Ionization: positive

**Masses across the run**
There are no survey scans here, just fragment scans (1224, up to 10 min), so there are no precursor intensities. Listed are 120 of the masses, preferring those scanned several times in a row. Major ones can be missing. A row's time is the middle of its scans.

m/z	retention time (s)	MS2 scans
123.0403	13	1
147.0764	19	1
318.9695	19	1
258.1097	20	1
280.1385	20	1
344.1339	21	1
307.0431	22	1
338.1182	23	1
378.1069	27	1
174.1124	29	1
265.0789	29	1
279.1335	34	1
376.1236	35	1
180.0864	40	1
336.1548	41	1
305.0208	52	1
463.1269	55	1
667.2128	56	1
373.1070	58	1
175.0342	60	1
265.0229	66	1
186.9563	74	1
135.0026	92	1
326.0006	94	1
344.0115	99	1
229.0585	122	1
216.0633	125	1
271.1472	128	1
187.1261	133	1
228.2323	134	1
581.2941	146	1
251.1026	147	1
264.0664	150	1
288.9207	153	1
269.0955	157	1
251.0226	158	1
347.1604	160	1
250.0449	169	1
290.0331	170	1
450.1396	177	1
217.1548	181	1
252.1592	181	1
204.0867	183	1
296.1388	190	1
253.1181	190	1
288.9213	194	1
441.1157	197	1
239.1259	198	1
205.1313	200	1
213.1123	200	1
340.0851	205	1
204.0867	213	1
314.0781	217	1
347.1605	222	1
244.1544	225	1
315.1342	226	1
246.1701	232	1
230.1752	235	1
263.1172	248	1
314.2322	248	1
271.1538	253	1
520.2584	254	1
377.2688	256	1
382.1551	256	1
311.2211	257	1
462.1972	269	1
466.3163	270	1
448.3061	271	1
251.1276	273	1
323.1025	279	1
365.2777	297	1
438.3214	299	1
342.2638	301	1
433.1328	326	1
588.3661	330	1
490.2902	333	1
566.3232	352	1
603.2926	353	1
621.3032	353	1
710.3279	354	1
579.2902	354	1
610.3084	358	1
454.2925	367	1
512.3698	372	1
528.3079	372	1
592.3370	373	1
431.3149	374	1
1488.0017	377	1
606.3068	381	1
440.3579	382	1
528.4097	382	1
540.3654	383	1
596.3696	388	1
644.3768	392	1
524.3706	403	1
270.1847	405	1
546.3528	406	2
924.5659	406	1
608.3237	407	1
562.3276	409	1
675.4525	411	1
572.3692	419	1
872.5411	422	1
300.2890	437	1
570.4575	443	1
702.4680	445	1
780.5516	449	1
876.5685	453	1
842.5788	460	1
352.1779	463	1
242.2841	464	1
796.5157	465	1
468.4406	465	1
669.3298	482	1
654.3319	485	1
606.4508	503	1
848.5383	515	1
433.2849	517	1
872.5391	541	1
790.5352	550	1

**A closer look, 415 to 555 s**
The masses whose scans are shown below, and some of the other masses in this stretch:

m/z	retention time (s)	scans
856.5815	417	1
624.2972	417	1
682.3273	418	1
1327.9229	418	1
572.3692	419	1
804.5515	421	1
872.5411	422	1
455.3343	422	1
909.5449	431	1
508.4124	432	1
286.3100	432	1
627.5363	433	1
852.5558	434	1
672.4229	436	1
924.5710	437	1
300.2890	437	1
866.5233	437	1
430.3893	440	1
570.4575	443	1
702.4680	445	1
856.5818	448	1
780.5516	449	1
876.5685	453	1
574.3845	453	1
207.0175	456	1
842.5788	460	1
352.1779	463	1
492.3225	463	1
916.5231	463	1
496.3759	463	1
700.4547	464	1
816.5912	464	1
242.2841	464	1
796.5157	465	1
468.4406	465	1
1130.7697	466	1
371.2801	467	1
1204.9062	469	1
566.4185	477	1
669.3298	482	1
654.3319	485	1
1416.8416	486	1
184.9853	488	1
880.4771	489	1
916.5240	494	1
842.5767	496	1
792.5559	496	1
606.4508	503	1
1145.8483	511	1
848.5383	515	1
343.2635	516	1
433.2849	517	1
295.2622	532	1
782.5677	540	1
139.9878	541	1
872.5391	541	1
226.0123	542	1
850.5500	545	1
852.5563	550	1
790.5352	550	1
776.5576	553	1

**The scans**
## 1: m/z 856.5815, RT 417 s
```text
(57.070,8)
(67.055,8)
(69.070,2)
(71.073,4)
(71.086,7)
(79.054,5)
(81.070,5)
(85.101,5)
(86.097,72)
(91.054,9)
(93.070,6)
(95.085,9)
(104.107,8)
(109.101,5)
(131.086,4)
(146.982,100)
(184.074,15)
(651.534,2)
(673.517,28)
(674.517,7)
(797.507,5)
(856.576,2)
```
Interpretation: Peaks explained: 146.982 C2H5NaO4P+, 86.097 C5H12N+. Probably PC 40:6, C48H84NO8P, as [M+Na]+. (p = 0.82)

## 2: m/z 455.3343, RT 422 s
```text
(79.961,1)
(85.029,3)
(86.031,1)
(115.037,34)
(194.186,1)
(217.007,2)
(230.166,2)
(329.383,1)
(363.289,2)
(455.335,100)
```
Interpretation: Best ion formula, uncertain: C24H48NaO6+. (p = 0.78)

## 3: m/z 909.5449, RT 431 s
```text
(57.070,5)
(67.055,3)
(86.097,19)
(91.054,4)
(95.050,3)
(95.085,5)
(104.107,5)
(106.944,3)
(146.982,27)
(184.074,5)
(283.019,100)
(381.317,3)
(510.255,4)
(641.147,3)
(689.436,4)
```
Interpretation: By mass alone: 95.085 C7H11+, 86.097 C5H12N+.

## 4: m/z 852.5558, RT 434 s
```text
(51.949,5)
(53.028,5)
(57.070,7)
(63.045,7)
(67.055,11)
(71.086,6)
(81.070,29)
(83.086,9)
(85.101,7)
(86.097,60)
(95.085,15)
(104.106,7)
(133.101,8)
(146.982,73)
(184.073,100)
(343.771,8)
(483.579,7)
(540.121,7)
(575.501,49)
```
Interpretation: By mass alone: 95.085 C7H11+, 86.097 C5H12N+, 83.086 C6H11+, 81.070 C6H9+, 67.055 C5H7+.

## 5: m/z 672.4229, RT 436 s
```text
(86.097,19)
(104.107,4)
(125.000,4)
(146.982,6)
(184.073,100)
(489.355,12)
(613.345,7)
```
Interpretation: Best ion formula, uncertain: C33H64NNaO9P+. (p = 0.63) Class: Glycerophospholipids.

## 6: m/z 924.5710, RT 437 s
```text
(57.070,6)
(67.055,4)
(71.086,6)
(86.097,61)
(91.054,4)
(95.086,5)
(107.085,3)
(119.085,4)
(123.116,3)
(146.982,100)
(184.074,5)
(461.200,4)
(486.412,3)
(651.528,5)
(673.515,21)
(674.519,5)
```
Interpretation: By mass alone: 95.086 C7H11+, 86.097 C5H12N+, 71.086 C5H11+, 57.070 C4H9+.

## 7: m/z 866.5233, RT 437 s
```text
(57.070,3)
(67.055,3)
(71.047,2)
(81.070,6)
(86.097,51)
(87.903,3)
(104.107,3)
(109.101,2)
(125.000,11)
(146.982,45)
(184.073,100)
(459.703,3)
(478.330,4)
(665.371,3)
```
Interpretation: By mass alone: 86.097 C5H12N+, 81.070 C6H9+.

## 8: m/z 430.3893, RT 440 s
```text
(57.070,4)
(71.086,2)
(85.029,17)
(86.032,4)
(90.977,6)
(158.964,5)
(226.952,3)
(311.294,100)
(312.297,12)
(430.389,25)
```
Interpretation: Best ion formula, uncertain: C25H52NO4+. (p = 0.87).
Candidates for C25H52NO4 [M]+, with the chance of each: bis(2-hydroxyethyl)-methyl-(2-octadecanoyloxyethyl)azanium, CCCCCCCCCCCCCCCCCC(=O)OCC[N+](C)(CCO)CCO (45%) | something else (55%)

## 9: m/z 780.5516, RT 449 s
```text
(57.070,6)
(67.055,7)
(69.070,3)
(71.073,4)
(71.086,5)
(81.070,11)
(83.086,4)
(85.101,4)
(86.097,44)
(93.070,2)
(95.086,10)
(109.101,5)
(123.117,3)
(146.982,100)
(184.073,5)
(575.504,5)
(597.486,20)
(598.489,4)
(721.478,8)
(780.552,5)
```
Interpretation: Fragments: 146.982 C2H5NaO4P+, 95.086 C7H11+, 86.097 C5H12N+, 81.070 C6H9+. Ion C42H80NNaO8P+, likely [M+Na]+ of C42H80NO8P; structure open. (p = 0.82)

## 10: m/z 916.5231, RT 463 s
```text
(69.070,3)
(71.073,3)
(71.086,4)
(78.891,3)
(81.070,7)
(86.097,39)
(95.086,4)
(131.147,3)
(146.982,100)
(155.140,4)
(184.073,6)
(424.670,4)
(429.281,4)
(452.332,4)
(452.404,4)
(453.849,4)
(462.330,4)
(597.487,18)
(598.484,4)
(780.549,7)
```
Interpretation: By mass alone: 86.097 C5H12N+, 81.070 C6H9+.

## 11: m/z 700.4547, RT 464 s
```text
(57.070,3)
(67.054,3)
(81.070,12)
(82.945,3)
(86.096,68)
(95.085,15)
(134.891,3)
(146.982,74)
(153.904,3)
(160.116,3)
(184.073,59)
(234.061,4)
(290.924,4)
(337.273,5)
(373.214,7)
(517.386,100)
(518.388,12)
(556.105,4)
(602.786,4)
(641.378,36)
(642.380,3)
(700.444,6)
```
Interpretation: Tentatively the lipid PC 27:1;O (C35H68NO9P, [M+Na]+). (p = 0.61)

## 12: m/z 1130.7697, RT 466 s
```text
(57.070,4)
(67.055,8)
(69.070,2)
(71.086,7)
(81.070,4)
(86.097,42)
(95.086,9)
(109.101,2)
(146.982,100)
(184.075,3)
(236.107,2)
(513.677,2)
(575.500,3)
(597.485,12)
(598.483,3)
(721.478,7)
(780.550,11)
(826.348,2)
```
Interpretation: By mass alone: 95.086 C7H11+, 86.097 C5H12N+, 71.086 C5H11+, 67.055 C5H7+.

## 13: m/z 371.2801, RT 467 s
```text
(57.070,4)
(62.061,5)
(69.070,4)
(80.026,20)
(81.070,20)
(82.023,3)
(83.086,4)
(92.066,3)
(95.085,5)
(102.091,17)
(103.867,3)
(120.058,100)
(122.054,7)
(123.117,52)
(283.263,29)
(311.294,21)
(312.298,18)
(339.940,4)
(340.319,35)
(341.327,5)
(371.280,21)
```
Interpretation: By mass alone: 123.117 C9H15+, 102.091 C5H12NO+, 81.070 C6H9+.

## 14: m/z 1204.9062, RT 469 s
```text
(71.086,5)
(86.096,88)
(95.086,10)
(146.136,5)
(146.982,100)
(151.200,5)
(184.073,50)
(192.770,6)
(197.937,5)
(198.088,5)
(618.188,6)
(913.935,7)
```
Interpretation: By mass alone: 95.086 C7H11+, 86.096 C5H12N+, 71.086 C5H11+.

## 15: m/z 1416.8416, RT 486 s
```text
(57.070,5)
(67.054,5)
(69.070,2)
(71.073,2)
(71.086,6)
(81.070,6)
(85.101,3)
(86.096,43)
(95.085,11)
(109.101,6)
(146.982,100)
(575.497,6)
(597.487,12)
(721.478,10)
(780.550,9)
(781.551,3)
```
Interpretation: By mass alone: 109.101 C8H13+, 95.085 C7H11+, 86.096 C5H12N+, 81.070 C6H9+, 71.086 C5H11+.

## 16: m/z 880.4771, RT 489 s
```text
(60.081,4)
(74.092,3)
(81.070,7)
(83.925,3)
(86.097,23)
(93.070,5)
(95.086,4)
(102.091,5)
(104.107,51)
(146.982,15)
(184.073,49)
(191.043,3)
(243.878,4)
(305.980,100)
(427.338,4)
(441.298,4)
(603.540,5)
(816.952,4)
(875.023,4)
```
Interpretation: By mass alone: 104.107 C5H14NO+, 86.097 C5H12N+, 81.070 C6H9+.

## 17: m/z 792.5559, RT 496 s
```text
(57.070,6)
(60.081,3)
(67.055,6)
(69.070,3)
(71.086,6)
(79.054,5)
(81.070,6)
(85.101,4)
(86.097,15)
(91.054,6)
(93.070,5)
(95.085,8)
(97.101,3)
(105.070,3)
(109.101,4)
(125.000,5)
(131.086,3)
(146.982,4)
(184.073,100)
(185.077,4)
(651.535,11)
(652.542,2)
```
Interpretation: Losses from the precursor: C2H8NO4P to 651.535. Fragments: 184.073 C5H15NO4P+, 95.085 C7H11+, 91.054 C7H7+, 86.097 C5H12N+, 71.086 C5H11+, 57.070 C4H9+. Best ion formula, uncertain: C45H79NO8P+. (p = 0.85)

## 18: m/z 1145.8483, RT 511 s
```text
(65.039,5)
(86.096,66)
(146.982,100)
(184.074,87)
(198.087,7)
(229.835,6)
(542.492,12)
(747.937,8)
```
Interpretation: By mass alone: 86.096 C5H12N+, 65.039 C5H5+.

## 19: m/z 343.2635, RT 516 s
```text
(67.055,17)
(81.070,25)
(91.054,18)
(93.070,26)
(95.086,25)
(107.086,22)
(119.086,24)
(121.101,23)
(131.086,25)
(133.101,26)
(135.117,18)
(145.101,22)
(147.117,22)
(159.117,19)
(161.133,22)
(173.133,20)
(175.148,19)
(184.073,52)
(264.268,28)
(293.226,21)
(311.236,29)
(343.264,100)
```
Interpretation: Losses from the precursor: CH4O to 311.236. By mass alone: 133.101 C10H13+, 131.086 C10H11+, 95.086 C7H11+, 93.070 C7H9+, 81.070 C6H9+.

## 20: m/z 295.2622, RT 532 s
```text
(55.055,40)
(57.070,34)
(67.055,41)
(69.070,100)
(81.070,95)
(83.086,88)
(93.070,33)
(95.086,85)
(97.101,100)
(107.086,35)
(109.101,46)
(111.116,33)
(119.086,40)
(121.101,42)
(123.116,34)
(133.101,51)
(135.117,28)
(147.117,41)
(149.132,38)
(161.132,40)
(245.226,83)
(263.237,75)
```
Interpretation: Losses from the precursor: CH4O to 263.237. Tentatively the lipid FA 18:1;O methyl ester (C19H36O3, [M+H-H2O]+). (p = 0.66)

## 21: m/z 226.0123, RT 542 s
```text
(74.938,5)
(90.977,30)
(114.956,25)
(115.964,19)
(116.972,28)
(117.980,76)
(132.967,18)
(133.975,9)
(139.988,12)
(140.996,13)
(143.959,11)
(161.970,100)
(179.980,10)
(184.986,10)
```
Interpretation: Reads as inorganic or metal-containing ion. (p = 0.80)

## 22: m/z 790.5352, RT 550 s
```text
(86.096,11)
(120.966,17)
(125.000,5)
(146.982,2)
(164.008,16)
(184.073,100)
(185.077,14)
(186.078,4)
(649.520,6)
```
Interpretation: Best ion formula, uncertain: C43H78NNaO8P+. (p = 0.77)

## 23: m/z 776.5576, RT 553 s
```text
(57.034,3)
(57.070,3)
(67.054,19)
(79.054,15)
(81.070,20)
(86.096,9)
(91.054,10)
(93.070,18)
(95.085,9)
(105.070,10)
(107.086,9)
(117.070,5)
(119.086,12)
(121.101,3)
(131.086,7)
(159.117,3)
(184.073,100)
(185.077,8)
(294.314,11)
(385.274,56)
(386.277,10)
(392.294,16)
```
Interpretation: Assigned product ions: 385.274 C25H37O3+, 184.073 C5H15NO4P+, 93.070 C7H9+, 81.070 C6H9+, 79.054 C6H7+, 67.054 C5H7+. Best ion formula, uncertain: C45H79NO7P+. (p = 0.85)

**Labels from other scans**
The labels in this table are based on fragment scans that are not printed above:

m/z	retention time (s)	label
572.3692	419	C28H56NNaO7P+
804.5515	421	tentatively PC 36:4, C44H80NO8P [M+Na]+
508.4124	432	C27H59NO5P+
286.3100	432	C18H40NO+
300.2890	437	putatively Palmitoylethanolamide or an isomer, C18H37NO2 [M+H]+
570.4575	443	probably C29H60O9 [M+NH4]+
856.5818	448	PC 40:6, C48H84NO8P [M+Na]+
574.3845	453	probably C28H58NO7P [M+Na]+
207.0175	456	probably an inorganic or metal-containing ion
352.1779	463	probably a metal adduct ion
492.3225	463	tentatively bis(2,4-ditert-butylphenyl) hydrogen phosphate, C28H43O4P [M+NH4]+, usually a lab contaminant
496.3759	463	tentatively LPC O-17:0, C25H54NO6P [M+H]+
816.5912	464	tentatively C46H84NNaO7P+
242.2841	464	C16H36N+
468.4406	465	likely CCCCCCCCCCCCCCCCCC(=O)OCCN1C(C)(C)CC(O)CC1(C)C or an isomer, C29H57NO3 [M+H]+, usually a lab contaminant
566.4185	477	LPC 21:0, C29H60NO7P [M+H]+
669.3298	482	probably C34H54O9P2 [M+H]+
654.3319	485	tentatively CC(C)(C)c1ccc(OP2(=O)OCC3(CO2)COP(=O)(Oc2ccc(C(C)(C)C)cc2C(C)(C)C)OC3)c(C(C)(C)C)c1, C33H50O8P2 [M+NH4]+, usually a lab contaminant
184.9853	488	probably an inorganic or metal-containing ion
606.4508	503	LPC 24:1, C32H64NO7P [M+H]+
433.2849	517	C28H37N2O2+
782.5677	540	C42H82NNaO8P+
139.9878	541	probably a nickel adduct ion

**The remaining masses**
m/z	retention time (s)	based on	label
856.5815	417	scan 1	likely PC 40:6, C48H84NO8P [M+Na]+
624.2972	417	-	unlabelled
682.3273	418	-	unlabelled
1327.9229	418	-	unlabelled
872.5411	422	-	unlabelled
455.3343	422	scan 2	tentatively C24H48NaO6+
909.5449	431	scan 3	unlabelled
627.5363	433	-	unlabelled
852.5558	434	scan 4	unlabelled
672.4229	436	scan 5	tentatively C33H64NNaO9P+
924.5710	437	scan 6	unlabelled
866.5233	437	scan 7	unlabelled
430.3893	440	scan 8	tentatively C25H52NO4+
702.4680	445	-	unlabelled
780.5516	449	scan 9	probably C42H80NO8P [M+Na]+
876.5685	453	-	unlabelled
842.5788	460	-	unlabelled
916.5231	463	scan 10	unlabelled
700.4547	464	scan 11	tentatively PC 27:1;O, C35H68NO9P [M+Na]+
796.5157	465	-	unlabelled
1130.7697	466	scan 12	unlabelled
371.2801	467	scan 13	unlabelled
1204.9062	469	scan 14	unlabelled
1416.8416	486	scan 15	unlabelled
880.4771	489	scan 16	unlabelled
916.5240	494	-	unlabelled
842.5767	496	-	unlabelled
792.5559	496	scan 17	tentatively C45H79NO8P+
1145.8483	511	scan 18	unlabelled
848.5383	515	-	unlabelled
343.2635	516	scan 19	unlabelled
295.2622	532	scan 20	tentatively FA 18:1;O methyl ester, C19H36O3 [M+H-H2O]+
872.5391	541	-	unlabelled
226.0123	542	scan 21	probably an inorganic or metal-containing ion
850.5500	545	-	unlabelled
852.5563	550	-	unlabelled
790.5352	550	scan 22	tentatively C43H78NNaO8P+
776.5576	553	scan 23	tentatively C45H79NO7P+